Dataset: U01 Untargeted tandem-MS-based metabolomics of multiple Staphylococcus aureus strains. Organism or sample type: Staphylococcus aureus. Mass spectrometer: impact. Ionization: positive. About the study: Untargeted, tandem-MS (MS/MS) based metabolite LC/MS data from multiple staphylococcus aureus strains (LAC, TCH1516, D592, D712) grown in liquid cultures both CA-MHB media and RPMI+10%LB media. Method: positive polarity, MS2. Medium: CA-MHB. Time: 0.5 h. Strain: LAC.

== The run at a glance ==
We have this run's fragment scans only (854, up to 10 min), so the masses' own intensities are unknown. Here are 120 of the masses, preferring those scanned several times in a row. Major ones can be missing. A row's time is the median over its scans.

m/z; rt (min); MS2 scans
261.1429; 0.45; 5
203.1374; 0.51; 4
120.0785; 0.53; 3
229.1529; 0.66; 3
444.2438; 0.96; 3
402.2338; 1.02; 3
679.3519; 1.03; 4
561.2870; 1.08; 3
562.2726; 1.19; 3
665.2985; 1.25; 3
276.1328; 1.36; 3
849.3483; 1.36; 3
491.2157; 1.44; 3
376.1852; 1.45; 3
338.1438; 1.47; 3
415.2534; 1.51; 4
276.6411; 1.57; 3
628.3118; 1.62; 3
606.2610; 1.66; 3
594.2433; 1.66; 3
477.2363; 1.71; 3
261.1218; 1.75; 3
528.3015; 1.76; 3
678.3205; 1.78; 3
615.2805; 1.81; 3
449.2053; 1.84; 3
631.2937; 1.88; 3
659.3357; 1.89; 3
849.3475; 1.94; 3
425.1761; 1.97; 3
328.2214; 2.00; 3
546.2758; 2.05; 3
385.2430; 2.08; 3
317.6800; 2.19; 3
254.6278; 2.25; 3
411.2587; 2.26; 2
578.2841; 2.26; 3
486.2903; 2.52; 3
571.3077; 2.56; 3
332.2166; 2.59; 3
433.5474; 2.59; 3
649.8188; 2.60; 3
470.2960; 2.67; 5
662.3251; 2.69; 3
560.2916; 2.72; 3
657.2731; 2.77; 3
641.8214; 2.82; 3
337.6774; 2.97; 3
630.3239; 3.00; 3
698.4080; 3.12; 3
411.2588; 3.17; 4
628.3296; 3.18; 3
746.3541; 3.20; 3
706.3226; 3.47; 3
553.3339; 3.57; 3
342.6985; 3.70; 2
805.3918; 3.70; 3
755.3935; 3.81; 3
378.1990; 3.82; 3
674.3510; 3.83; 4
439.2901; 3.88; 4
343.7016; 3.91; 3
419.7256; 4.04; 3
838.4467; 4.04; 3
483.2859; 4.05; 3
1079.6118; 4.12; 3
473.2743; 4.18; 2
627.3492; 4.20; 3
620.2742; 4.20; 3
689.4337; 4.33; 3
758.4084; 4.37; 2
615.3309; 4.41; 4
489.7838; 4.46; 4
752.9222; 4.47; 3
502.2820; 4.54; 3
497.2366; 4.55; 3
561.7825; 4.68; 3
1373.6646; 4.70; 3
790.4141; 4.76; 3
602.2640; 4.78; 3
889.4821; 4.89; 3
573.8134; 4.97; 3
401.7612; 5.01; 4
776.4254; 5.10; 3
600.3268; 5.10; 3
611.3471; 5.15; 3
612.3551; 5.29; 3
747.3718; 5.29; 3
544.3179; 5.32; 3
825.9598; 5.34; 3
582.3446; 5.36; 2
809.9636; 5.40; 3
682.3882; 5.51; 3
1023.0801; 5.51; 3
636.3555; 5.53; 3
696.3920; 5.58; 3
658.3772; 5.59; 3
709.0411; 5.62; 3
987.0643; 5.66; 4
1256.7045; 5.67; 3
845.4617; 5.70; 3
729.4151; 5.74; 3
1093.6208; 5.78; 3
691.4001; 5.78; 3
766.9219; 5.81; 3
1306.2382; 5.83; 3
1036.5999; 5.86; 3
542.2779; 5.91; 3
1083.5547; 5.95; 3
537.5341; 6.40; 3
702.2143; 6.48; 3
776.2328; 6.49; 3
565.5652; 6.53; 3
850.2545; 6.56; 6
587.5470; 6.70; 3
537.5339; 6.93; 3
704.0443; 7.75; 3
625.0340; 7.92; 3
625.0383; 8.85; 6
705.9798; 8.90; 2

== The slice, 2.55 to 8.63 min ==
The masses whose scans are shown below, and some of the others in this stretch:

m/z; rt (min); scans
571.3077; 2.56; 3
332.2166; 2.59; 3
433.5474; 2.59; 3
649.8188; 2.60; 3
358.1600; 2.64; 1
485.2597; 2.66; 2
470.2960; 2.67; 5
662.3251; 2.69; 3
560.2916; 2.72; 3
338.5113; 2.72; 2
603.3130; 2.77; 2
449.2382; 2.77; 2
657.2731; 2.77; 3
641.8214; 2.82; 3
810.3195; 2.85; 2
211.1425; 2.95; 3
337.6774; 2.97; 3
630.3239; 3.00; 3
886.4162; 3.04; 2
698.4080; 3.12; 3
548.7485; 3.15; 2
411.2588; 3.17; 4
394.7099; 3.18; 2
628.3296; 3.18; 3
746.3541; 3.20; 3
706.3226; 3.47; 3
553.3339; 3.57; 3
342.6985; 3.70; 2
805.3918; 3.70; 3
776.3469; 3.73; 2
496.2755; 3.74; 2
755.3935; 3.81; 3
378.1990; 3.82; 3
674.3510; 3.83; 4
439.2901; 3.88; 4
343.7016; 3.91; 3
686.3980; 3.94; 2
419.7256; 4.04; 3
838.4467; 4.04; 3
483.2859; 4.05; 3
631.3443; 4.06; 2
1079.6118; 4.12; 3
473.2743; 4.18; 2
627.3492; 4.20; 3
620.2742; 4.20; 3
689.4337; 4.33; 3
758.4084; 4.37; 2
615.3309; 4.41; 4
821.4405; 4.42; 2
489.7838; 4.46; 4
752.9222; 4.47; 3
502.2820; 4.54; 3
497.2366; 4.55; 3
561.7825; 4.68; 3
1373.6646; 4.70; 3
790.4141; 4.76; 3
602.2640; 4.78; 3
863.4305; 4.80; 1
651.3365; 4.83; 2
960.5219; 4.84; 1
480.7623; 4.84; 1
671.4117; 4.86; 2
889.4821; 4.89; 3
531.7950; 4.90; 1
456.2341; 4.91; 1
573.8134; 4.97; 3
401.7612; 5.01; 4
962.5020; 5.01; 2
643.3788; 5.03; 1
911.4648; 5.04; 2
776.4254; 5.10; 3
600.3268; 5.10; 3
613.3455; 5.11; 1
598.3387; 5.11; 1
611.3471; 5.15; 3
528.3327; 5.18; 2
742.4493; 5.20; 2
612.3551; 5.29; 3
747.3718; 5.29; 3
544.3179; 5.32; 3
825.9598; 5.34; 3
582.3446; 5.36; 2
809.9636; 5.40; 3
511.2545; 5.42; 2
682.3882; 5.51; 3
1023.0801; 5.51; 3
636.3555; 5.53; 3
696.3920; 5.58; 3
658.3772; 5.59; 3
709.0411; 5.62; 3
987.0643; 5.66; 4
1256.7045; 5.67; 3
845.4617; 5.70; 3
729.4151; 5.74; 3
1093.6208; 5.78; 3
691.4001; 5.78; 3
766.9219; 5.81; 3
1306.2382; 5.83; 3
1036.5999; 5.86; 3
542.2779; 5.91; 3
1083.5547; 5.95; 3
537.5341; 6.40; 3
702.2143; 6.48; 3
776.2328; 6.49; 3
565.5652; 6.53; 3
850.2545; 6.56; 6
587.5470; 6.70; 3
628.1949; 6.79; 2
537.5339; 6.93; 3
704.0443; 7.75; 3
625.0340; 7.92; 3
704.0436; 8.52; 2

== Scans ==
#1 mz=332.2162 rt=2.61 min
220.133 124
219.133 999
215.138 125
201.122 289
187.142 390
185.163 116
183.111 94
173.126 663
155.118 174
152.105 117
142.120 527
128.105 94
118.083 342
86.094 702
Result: Ion C15H30N3O5+, likely [M+H]+ of C15H29N3O5; structure open.

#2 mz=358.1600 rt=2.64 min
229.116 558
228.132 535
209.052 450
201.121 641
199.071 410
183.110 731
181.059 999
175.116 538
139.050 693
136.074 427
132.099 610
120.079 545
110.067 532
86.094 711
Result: Ion formula probably C15H24N3O7+.
Annotated peaks:
136.074 C8H10NO+
139.050 C6H7N2O2+
181.059 C8H9N2O3+ loss of C7H15NO4
199.071 C8H11N2O4+ loss of C7H13NO3
201.121 C9H17N2O3+ loss of C6H7NO4
228.132 C10H18N3O3+ loss of C5H6O4
229.116 C10H17N2O4+ loss of C5H7NO3

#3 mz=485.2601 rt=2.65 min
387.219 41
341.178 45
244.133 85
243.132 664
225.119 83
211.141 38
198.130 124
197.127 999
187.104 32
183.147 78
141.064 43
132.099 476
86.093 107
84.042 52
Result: Ion formula probably C22H37N4O8+.
Annotated peaks:
141.064 C6H9N2O2+
183.147 C10H19N2O+
197.127 C10H17N2O2+
243.132 C11H19N2O4+
341.178 C15H25N4O5+ loss of C7H12O3
387.219 C17H31N4O6+ loss of C5H6O2

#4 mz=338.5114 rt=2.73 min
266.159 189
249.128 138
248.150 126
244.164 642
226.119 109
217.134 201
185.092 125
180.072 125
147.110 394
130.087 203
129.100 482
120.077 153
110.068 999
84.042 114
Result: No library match. Formula: undetermined.

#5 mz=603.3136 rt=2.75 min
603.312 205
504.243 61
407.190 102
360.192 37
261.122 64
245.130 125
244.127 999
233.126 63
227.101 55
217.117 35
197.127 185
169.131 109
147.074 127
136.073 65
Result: [M+H]+ of C29H42N6O8; probably CC(C)C(N)C(=O)N1CCCC1C(=O)NC(Cc1ccc(O)cc1)C(=O)N1CCCC1C(=O)NC(CCC(N)=O)C(=O)O or a near isomer. Class: Polypeptides.
Annotated peaks:
197.127 C10H17N2O2+
233.126 C13H17N2O2+
244.127 C10H18N3O4+
261.122 C14H17N2O3+
504.243 C24H34N5O7+ loss of C5H9NO
603.312 precursor

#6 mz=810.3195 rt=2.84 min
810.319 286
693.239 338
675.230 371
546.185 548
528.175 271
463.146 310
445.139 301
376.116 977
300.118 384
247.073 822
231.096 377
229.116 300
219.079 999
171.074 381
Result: Ion formula probably C31H52N7O16S+.
Chance of each structure for C31H51N7O16S [M+H]+:
CSCCC(NC(=O)C(N)CC(=O)O)C(=O)NC(CCC(=O)O)C(=O)NC(CO)C(=O)NC(C(=O)NC(CCC(=O)O)C(=O)NC(C(=O)O)C(C)C)C(C)O (in silico), p=0.12
other, p=0.88

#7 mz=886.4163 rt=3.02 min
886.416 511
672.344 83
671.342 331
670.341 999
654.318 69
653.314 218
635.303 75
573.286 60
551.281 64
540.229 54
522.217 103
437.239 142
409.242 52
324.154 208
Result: Ion C37H60N9O16+, likely [M+H]+ of C37H59N9O16; structure open.

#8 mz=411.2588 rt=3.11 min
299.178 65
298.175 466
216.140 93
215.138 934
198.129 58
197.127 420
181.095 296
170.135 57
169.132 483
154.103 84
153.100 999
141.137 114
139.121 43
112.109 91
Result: Ion C20H35N4O5+, likely [M+H]+ of C20H34N4O5; structure open.
Annotated peaks:
141.137 C8H17N2+
153.100 C8H13N2O+
169.132 C9H17N2O+
181.095 C9H13N2O2+
197.127 C10H17N2O2+
215.138 C10H19N2O3+ loss of C10H16N2O2
298.175 C14H24N3O4+ loss of C6H11NO

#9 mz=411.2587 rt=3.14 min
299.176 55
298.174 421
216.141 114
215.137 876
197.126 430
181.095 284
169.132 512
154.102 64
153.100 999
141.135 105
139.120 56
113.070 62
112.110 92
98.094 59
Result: Ion C20H35N4O5+, likely [M+H]+ of C20H34N4O5; structure open.
Annotated peaks:
113.070 C5H9N2O+
153.100 C8H13N2O+
169.132 C9H17N2O+
181.095 C9H13N2O2+
197.126 C10H17N2O2+
215.137 C10H19N2O3+ loss of C10H16N2O2
298.174 C14H24N3O4+ loss of C6H11NO

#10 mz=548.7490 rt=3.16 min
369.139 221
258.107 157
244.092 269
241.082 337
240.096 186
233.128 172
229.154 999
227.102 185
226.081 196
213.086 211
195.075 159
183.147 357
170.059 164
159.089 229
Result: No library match. Formula: undetermined.

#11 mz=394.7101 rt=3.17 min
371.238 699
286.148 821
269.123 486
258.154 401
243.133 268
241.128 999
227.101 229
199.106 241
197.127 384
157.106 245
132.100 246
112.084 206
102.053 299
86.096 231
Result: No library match. Formula: undetermined. By mass alone: 86.096 C5H12N+. Possible markers: 86.096 (leucine or isoleucine immonium).

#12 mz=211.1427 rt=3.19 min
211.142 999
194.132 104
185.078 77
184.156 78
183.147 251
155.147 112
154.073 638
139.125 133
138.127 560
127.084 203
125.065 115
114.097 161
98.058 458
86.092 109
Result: Ion formula probably C11H19N2O2+. Class: Carboxylic acids and derivatives. May be an in-source fragment.
Annotated peaks:
98.058 C5H8NO+ loss of C6H11NO
138.127 C9H16N+ loss of C2H3NO2
183.147 C10H19N2O+ loss of CO
211.142 precursor

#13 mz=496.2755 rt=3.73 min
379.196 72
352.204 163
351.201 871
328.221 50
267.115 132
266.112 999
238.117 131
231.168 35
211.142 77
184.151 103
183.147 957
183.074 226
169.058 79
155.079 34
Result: Ion C23H38N5O7+, likely [M+H]+ of C23H37N5O7; structure open. Class: Polypeptides.
Chance of each structure for C23H37N5O7 [M+H]+:
CCC(C)C(NC(=O)C1CCCN1C(=O)CNC(=O)C1CCC(=O)N1)C(=O)NC(C(=O)O)C(C)C (in silico), p=0.15
CC(C)CC(NC(=O)C1CCCN1C(=O)CNC(=O)C1CCC(=O)N1)C(=O)NC(C(=O)O)C(C)C (in silico), p=0.04
other, p=0.81
Annotated peaks:
183.147 C10H19N2O+
211.142 C11H19N2O2+
238.117 C11H16N3O3+
266.112 C12H16N3O4+
328.221 C16H30N3O4+ loss of C7H8N2O3
351.201 C17H27N4O4+ loss of C6H11NO3
379.196 C18H27N4O5+ loss of C5H11NO2

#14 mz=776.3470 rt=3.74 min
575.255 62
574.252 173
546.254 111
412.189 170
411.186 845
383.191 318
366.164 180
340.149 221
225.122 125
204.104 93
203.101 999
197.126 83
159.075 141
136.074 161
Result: Ion C35H50N7O13+, likely [M+H]+ of C35H49N7O13; structure open. Class: Polypeptides.
Chance of each structure for C35H49N7O13 [M+H]+:
CC(C)CC(NC(=O)C1CCC(=O)N1)C(=O)NC(CC(=O)O)C(=O)NC(C)C(=O)NC(Cc1ccc(O)cc1)C(=O)N1CCCC1C(=O)NC(CO)C(=O)O (in silico), p=0.10
other, p=0.90
Annotated peaks:
225.122 C11H17N2O3+

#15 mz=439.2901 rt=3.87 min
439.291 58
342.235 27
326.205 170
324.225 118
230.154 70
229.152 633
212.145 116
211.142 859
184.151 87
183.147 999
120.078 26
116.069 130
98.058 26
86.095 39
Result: Ion C22H39N4O5+, likely [M+H]+ of C22H38N4O5; structure open. Class: Polypeptides.
Chance of each structure for C22H38N4O5 [M+H]+:
CC(C)CC(N)C(=O)N1CCCC1C(=O)NC(CC(C)C)C(=O)N1CCCC1C(=O)O (in silico), p=0.07
CCC(C)C(N)C(=O)N1CCCC1C(=O)NC(CC(C)C)C(=O)N1CCCC1C(=O)O (in silico), p=0.04
CCC(C)C(NC(=O)C1CCCN1C(=O)C(N)CC(C)C)C(=O)N1CCCC1C(=O)O (in silico), p=0.03
other, p=0.86
Annotated peaks:
183.147 C10H19N2O+
211.142 C11H19N2O2+
229.152 C11H21N2O3+
324.225 C17H30N3O3+ loss of C5H9NO2
326.205 C16H28N3O4+ loss of C6H11NO
439.291 precursor

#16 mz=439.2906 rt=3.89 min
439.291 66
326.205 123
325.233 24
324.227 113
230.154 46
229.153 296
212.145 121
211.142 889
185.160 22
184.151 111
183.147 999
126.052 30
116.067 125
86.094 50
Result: Ion C22H39N4O5+, likely [M+H]+ of C22H38N4O5; structure open.
Chance of each structure for C22H38N4O5 [M+H]+:
CC(C)CC(N)C(=O)N1CCCC1C(=O)NC(CC(C)C)C(=O)N1CCCC1C(=O)O (in silico), p=0.07
CCC(C)C(N)C(=O)N1CCCC1C(=O)NC(CC(C)C)C(=O)N1CCCC1C(=O)O (in silico), p=0.04
CCC(C)C(NC(=O)C1CCCN1C(=O)C(N)CC(C)C)C(=O)N1CCCC1C(=O)O (in silico), p=0.03
other, p=0.86
Annotated peaks:
183.147 C10H19N2O+
211.142 C11H19N2O2+
229.153 C11H21N2O3+
324.227 C17H30N3O3+ loss of C5H9NO2
326.205 C16H28N3O4+ loss of C6H11NO
439.291 precursor

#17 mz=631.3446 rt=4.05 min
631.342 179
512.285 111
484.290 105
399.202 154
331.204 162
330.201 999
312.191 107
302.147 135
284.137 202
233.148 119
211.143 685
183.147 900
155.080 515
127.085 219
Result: Ion C31H47N6O8+, likely [M+H]+ of C31H46N6O8; structure open. Class: Polypeptides.
Annotated peaks:
183.147 C10H19N2O+
211.143 C11H19N2O2+
284.137 C16H18N3O2+
302.147 C16H20N3O3+
312.191 C15H26N3O4+
330.201 C15H28N3O5+
512.285 C27H38N5O5+ loss of C4H9NO3
631.342 precursor

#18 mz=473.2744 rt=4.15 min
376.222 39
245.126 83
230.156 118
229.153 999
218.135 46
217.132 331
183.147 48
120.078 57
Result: Ion C25H37N4O5+, likely [M+H]+ of C25H36N4O5; structure open. Class: Polypeptides.
Chance of each structure for C25H36N4O5 [M+H]+:
CCC(C)C(NC(=O)C1CCCN1C(=O)C(Cc1ccccc1)NC(=O)C1CCCN1)C(=O)O (in silico), p=0.19
CC(C)CC(NC(=O)C1CCCN1C(=O)C(Cc1ccccc1)NC(=O)C1CCCN1)C(=O)O (in silico), p=0.03
other, p=0.78
Annotated peaks:
183.147 C10H19N2O+
217.132 C13H17N2O+
229.153 C11H21N2O3+
245.126 C14H17N2O2+

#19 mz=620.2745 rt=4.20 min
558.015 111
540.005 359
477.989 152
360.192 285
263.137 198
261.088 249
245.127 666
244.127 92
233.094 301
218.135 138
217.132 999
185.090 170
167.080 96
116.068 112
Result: Ion C29H42N5O8S+, likely [M+H]+ of C29H41N5O8S; structure open.
Chance of each structure for C29H41N5O8S [M+H]+:
CSCCC(NC(=O)C(N)CCC(=O)O)C(=O)N1CCCC1C(=O)NC(Cc1ccccc1)C(=O)N1CCCC1C(=O)O (in silico), p=0.23
other, p=0.77
Annotated peaks:
185.090 C8H13N2O3+
217.132 C13H17N2O+
244.127 C10H18N3O4+
245.127 C14H17N2O2+
263.137 C14H19N2O3+

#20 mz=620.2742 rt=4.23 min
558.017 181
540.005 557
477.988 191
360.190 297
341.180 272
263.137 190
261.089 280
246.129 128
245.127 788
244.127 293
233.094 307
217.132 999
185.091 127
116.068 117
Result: Ion C29H42N5O8S+, likely [M+H]+ of C29H41N5O8S; structure open. Class: Polypeptides.
Chance of each structure for C29H41N5O8S [M+H]+:
CSCCC(NC(=O)C(N)CCC(=O)O)C(=O)N1CCCC1C(=O)NC(Cc1ccccc1)C(=O)N1CCCC1C(=O)O (in silico), p=0.23
other, p=0.77
Annotated peaks:
185.091 C8H13N2O3+
217.132 C13H17N2O+
245.127 C14H17N2O2+
263.137 C14H19N2O3+

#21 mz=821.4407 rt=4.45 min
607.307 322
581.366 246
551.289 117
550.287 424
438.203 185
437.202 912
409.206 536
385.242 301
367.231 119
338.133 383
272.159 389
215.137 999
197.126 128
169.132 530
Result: Ion C38H61N8O12+, likely [M+H]+ of C38H60N8O12; structure open.
Chance of each structure for C38H60N8O12 [M+H]+:
CC(C)CC(NC(=O)C(NC(=O)C1CCCN1C(=O)C(CCC(=O)O)NC(=O)C1CCC(=O)N1)C(C)C)C(=O)NCC(=O)N1CCCC1C(=O)NC(C(=O)O)C(C)C (in silico), p=0.20
other, p=0.80
Annotated peaks:
169.132 C9H17N2O+
215.137 C10H19N2O3+

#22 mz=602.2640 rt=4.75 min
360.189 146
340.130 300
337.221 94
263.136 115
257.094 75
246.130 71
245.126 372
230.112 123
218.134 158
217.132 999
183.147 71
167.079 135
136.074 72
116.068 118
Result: Ion C29H40N5O7S+, likely [M+H]+ of C29H39N5O7S; structure open.
Chance of each structure for C29H39N5O7S [M+H]+:
CSCCC(NC(=O)C1CCC(=O)N1)C(=O)N1CCCC1C(=O)NC(Cc1ccccc1)C(=O)N1CCCC1C(=O)O (in silico), p=0.22
other, p=0.78
Annotated peaks:
136.074 C8H10NO+
217.132 C13H17N2O+
230.112 C9H16N3O4+
245.126 C14H17N2O2+

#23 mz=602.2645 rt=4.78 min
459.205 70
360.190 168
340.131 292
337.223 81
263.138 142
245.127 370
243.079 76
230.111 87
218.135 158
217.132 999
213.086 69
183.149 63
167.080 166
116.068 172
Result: Ion C29H40N5O7S+, likely [M+H]+ of C29H39N5O7S; structure open.
Chance of each structure for C29H39N5O7S [M+H]+:
CSCCC(NC(=O)C1CCC(=O)N1)C(=O)N1CCCC1C(=O)NC(Cc1ccccc1)C(=O)N1CCCC1C(=O)O (in silico), p=0.22
other, p=0.78
Annotated peaks:
167.080 C8H11N2O2+
183.149 C10H19N2O+
213.086 C9H13N2O4+
217.132 C13H17N2O+
245.127 C14H17N2O2+
263.138 C14H19N2O3+
340.131 C15H22N3O4S+

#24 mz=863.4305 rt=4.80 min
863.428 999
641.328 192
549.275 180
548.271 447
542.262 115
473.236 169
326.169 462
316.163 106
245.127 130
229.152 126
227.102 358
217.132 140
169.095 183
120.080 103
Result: Ion C43H59N8O11+, likely [M+H]+ of C43H58N8O11; structure open.
Annotated peaks:
120.080 C8H10N+
217.132 C13H17N2O+
863.428 precursor

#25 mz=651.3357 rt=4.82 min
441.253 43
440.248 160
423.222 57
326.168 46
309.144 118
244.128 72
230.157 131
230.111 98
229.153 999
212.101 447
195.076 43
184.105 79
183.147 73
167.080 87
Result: Ion C30H47N6O10+, likely [M+H]+ of C30H46N6O10; structure open. This scan alone may not settle the call.
Annotated peaks:
167.080 C8H11N2O2+
195.076 C9H11N2O3+
229.153 C11H21N2O3+
230.111 C9H16N3O4+
244.128 C10H18N3O4+

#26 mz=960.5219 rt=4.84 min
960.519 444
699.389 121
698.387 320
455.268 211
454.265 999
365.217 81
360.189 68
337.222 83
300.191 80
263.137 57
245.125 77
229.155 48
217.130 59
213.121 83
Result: Ion C49H70N9O11+, likely [M+H]+ of C49H69N9O11; structure open.
Annotated peaks:
229.155 C11H21N2O3+

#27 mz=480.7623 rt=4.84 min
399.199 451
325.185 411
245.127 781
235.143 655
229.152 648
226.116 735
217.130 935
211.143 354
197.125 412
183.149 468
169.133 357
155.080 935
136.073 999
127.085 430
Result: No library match. Formula: undetermined.

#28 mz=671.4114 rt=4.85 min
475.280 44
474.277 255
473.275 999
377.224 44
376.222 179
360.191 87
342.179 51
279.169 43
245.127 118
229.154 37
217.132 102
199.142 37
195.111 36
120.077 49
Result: [M+H]+ of C35H54N6O7; a weak lead is CC(C)CC(NC(=O)C(Cc1ccccc1)NC(=O)C1CCCN1C(=O)C1CCCN1C(=O)C(NC(=O)C(N)C(C)C)C(C)C)C(=O)O or something close to it. Class: Polypeptides.
Annotated peaks:
120.077 C3H10N3O2+
217.132 C13H17N2O+
245.127 C14H17N2O2+
279.169 C15H23N2O3+
342.179 C19H24N3O3+
360.191 C19H26N3O4+
473.275 C25H37N4O5+ loss of C10H18N2O2

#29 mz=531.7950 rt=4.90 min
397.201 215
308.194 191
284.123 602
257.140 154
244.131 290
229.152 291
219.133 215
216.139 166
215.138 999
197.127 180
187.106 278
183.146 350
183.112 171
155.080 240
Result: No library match. Formula: undetermined.

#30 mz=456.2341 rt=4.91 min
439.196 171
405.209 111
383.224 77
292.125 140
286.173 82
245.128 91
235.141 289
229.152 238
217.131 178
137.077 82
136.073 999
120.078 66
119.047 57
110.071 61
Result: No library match. Tentative formulas, best first: C21H34N3O8+, score 0.13.

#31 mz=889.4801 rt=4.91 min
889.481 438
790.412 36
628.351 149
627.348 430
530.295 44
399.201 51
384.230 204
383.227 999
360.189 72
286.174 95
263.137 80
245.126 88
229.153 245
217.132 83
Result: [M+H]+ of C46H64N8O10; a weak lead is CCC(C)C(NC(=O)C1CCCN1C(=O)CNC(=O)C1CCCN1C(=O)C(Cc1ccccc1)NC(=O)C1CCCN1C(=O)C(Cc1ccc(O)cc1)NC(=O)C(N)C(C)C)C(=O)O or something close to it. Class: Carboxylic acids and derivatives.
Chance of each structure for C46H64N8O10 [M+H]+:
CCC(C)C(NC(=O)C1CCCN1C(=O)CNC(=O)C1CCCN1C(=O)C(Cc1ccccc1)NC(=O)C1CCCN1C(=O)C(Cc1ccc(O)cc1)NC(=O)C(N)C(C)C)C(=O)O, p=0.38
other, p=0.62
Annotated peaks:
217.132 C13H17N2O+
889.481 precursor

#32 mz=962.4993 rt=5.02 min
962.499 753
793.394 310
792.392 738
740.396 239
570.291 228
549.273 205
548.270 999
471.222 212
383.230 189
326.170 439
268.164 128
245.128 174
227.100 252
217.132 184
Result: Ion C48H68N9O12+, likely [M+H]+ of C48H67N9O12; structure open. Class: Carboxylic acids and derivatives.
Chance of each structure for C48H67N9O12 [M+H]+:
CC(NC(=O)C(N)C(C)C)C(=O)N1CCCC1C(=O)NC(Cc1ccccc1)C(=O)N1CCCC1C(=O)NC(CCC(=O)O)C(=O)NC(C(=O)NC(Cc1ccccc1)C(=O)NCC(=O)O)C(C)C (in silico), p=0.14
other, p=0.86
Annotated peaks:
217.132 C13H17N2O+
245.128 C14H17N2O2+
962.499 precursor

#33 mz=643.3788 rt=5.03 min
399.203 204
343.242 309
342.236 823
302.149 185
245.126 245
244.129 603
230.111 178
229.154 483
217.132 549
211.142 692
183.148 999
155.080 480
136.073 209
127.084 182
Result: Ion C33H51N6O7+, likely [M+H]+ of C33H50N6O7; structure open. Class: Polypeptides.
Chance of each structure for C33H50N6O7 [M+H]+:
CCC(C)C(NC(=O)C(NC(=O)C1CCCN1C(=O)C(Cc1ccccc1)NC(=O)C1CCCN1C(=O)CN)C(C)CC)C(=O)O, p=0.09
CCC(C)C(NC(=O)C1CCCN1C(=O)C(Cc1ccccc1)NC(=O)C1CCCN1C(=O)CN)C(=O)NC(CC(C)C)C(=O)O, p=0.03
other, p=0.88
Annotated peaks:
155.080 C7H11N2O2+
183.148 C10H19N2O+
211.142 C11H19N2O2+
217.132 C13H17N2O+
229.154 C11H21N2O3+
244.129 C10H18N3O4+
245.126 C14H17N2O2+
302.149 C16H20N3O3+
342.236 C17H32N3O4+
399.203 C21H27N4O4+

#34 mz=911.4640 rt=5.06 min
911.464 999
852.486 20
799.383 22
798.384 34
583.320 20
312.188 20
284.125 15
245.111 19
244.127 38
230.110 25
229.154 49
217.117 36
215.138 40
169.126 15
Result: Ion C46H64N8NaO10+, likely [M+Na]+ of C46H64N8O10; structure open. Class: Carboxylic acids and derivatives. Another ion of the same compound would help confirm this.

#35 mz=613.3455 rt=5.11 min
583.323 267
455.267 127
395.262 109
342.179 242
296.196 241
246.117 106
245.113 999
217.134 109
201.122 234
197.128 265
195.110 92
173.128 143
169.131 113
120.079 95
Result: Ion formula probably C29H49N4O10+.
Annotated peaks:
120.079 C8H10N+
173.128 C8H17N2O2+
195.110 C10H15N2O2+
197.128 C10H17N2O2+
201.122 C9H17N2O3+
217.134 C13H17N2O+
245.113 C10H17N2O5+
296.196 C15H26N3O3+
455.267 C18H39N4O9+ loss of C11H10O

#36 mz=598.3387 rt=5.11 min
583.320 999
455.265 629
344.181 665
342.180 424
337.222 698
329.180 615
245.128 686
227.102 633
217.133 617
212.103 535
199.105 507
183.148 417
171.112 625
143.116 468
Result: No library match. Formula: undetermined.

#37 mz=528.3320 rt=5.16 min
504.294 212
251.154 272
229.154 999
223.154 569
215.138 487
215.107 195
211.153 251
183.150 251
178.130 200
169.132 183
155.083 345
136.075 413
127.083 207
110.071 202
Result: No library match. Formula: undetermined.

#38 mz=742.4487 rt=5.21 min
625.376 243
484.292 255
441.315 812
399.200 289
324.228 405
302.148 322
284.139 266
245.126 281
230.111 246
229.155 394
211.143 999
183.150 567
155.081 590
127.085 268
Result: [M+H]+ of C38H59N7O8; a weak lead is CCC(C)C(NC(=O)C(NC(=O)C1CCCN1C(=O)C(Cc1ccccc1)NC(=O)C1CCCN1C(=O)CN)C(C)CC)C(=O)NC(C(=O)O)C(C)C or something close to it. Class: Polypeptides.
Chance of each structure for C38H59N7O8 [M+H]+:
CCC(C)C(NC(=O)C(NC(=O)C1CCCN1C(=O)C(Cc1ccccc1)NC(=O)C1CCCN1C(=O)CN)C(C)CC)C(=O)NC(C(=O)O)C(C)C, p=0.23
CCC(C)C(NC(=O)C1CCCN1C(=O)C(Cc1ccccc1)NC(=O)C1CCCN1C(=O)CN)C(=O)NC(CC(C)C)C(=O)NC(C(=O)O)C(C)C, p=0.16
other, p=0.61
Annotated peaks:
155.081 C7H11N2O2+
183.150 C10H19N2O+
211.143 C11H19N2O2+
229.155 C11H21N2O3+
245.126 C14H17N2O2+
284.139 C16H18N3O2+
302.148 C16H20N3O3+

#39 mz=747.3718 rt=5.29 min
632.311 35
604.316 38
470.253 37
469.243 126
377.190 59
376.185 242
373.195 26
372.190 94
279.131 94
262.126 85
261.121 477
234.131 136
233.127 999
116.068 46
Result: Ion C39H51N6O9+, likely [M+H]+ of C39H50N6O9; structure open. Class: Polypeptides.
Annotated peaks:
233.127 C13H17N2O2+
261.121 C14H17N2O3+
372.190 C20H26N3O4+
376.185 C19H26N3O5+

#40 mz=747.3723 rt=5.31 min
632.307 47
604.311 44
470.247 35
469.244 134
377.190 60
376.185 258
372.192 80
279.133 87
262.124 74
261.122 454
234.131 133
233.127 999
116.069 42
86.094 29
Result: Ion C39H51N6O9+, likely [M+H]+ of C39H50N6O9; structure open. Class: Polypeptides.
Annotated peaks:
233.127 C13H17N2O2+
261.122 C14H17N2O3+
376.185 C19H26N3O5+
632.307 C34H42N5O7+ loss of C5H9NO2

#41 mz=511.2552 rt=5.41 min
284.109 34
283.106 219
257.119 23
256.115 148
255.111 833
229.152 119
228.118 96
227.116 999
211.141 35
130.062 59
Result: Ion C27H35N4O6+, likely [M+H]+ of C27H34N4O6; structure open.
Annotated peaks:
227.116 C14H15N2O+
229.152 C11H21N2O3+
255.111 C15H15N2O2+
283.106 C16H15N2O3+

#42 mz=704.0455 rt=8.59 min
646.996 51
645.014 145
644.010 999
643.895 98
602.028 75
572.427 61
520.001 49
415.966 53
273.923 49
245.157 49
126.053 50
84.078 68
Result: Ion C18H21F3N3O23+; neutral C18H20F3N3O23, RDBE 9; structure open.
Annotated peaks:
646.996 C15H14F3N2O23+ loss of C3H7N

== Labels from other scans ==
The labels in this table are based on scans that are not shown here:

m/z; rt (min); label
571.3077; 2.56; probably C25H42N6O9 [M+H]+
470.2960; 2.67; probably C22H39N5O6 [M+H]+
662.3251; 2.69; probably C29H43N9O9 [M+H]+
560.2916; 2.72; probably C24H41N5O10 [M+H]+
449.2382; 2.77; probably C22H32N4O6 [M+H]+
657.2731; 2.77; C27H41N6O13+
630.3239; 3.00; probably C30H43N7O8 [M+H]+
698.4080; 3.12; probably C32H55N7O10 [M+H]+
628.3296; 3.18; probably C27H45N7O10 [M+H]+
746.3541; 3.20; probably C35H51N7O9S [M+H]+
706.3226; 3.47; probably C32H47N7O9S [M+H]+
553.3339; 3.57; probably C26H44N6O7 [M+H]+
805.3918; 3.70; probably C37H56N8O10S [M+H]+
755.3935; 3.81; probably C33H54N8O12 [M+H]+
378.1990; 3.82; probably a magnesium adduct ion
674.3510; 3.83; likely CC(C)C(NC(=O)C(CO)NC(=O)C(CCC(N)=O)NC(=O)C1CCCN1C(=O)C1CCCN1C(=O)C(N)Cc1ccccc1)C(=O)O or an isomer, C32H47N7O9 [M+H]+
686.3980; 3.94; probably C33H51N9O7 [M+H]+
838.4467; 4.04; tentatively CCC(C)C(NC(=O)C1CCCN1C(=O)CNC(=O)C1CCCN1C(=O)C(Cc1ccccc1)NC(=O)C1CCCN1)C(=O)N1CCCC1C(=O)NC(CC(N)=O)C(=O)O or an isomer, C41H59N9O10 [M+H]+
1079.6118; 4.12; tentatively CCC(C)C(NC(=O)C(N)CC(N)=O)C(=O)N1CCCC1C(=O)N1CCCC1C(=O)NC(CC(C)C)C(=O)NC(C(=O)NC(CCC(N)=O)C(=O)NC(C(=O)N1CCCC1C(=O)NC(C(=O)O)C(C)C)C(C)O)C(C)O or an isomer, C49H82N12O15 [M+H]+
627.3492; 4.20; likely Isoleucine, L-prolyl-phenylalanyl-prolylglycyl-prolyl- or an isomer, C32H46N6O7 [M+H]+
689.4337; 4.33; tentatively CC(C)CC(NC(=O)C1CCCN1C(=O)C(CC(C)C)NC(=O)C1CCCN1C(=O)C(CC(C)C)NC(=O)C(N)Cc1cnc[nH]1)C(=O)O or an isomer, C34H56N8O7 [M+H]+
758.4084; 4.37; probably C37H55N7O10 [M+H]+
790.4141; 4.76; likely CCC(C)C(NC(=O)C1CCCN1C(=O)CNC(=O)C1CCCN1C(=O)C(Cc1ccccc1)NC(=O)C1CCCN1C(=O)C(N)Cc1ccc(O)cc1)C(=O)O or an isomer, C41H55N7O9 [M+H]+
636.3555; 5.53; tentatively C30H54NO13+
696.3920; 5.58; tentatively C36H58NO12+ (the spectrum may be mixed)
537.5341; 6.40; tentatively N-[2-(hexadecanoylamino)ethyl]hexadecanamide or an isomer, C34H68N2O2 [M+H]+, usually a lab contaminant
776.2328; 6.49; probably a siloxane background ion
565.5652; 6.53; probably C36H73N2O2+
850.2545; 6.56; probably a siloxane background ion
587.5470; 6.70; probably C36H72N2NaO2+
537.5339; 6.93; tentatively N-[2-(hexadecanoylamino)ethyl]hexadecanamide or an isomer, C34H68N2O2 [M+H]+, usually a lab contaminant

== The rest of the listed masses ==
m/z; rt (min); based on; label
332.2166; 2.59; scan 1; probably C15H29N3O5 [M+H]+
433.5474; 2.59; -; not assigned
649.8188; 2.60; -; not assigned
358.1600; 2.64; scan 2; tentatively C15H24N3O7+
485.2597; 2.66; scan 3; tentatively C22H37N4O8+
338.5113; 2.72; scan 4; not assigned
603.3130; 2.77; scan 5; likely CC(C)C(N)C(=O)N1CCCC1C(=O)NC(Cc1ccc(O)cc1)C(=O)N1CCCC1C(=O)NC(CCC(N)=O)C(=O)O or an isomer, C29H42N6O8 [M+H]+
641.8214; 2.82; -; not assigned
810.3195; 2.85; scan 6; tentatively C31H52N7O16S+
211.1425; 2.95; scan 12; tentatively C11H19N2O2+
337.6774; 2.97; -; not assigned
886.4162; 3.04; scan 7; probably C37H59N9O16 [M+H]+
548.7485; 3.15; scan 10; not assigned
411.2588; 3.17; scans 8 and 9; probably C20H34N4O5 [M+H]+
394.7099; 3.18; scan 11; not assigned
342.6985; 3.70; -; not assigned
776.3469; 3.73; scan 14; probably C35H49N7O13 [M+H]+
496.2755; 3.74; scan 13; probably C23H37N5O7 [M+H]+
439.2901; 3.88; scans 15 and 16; probably C22H38N4O5 [M+H]+
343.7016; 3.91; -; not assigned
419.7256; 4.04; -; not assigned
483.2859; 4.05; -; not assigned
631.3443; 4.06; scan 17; probably C31H46N6O8 [M+H]+
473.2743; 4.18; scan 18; probably C25H36N4O5 [M+H]+
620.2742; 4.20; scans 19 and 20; probably C29H41N5O8S [M+H]+
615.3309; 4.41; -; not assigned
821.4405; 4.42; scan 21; probably C38H60N8O12 [M+H]+
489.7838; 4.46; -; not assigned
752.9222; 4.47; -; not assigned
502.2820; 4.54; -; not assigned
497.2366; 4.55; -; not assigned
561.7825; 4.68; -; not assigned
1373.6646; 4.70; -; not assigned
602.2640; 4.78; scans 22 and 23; probably C29H39N5O7S [M+H]+
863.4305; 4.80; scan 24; probably C43H58N8O11 [M+H]+
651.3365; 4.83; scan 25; probably C30H46N6O10 [M+H]+
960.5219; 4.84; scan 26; probably C49H69N9O11 [M+H]+
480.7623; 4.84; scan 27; not assigned
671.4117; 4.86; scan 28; tentatively CC(C)CC(NC(=O)C(Cc1ccccc1)NC(=O)C1CCCN1C(=O)C1CCCN1C(=O)C(NC(=O)C(N)C(C)C)C(C)C)C(=O)O or an isomer, C35H54N6O7 [M+H]+
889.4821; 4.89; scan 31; tentatively CCC(C)C(NC(=O)C1CCCN1C(=O)CNC(=O)C1CCCN1C(=O)C(Cc1ccccc1)NC(=O)C1CCCN1C(=O)C(Cc1ccc(O)cc1)NC(=O)C(N)C(C)C)C(=O)O or an isomer, C46H64N8O10 [M+H]+
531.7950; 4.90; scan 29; not assigned
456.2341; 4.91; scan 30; not assigned
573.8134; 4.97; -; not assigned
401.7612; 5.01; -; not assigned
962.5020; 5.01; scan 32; probably C48H67N9O12 [M+H]+
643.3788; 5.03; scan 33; probably C33H50N6O7 [M+H]+
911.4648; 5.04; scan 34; probably C46H64N8O10 [M+Na]+
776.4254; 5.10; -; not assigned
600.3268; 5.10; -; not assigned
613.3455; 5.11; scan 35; tentatively C29H49N4O10+
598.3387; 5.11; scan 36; not assigned
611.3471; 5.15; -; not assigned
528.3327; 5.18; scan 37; not assigned
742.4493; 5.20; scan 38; tentatively CCC(C)C(NC(=O)C(NC(=O)C1CCCN1C(=O)C(Cc1ccccc1)NC(=O)C1CCCN1C(=O)CN)C(C)CC)C(=O)NC(C(=O)O)C(C)C or an isomer, C38H59N7O8 [M+H]+
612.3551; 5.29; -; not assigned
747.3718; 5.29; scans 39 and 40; probably C39H50N6O9 [M+H]+
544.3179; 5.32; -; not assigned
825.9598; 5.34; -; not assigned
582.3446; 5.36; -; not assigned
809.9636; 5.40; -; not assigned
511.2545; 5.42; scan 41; probably C27H34N4O6 [M+H]+
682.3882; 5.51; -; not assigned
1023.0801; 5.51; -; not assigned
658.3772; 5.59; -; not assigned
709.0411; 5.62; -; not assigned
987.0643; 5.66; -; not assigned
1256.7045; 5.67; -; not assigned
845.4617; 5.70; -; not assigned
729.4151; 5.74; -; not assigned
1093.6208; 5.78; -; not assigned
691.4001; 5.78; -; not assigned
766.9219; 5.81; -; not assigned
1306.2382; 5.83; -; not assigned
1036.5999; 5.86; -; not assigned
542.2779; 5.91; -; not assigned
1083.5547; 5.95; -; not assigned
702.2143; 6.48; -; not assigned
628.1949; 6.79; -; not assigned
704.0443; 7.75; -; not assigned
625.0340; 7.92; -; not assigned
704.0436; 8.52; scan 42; C18H21F3N3O23+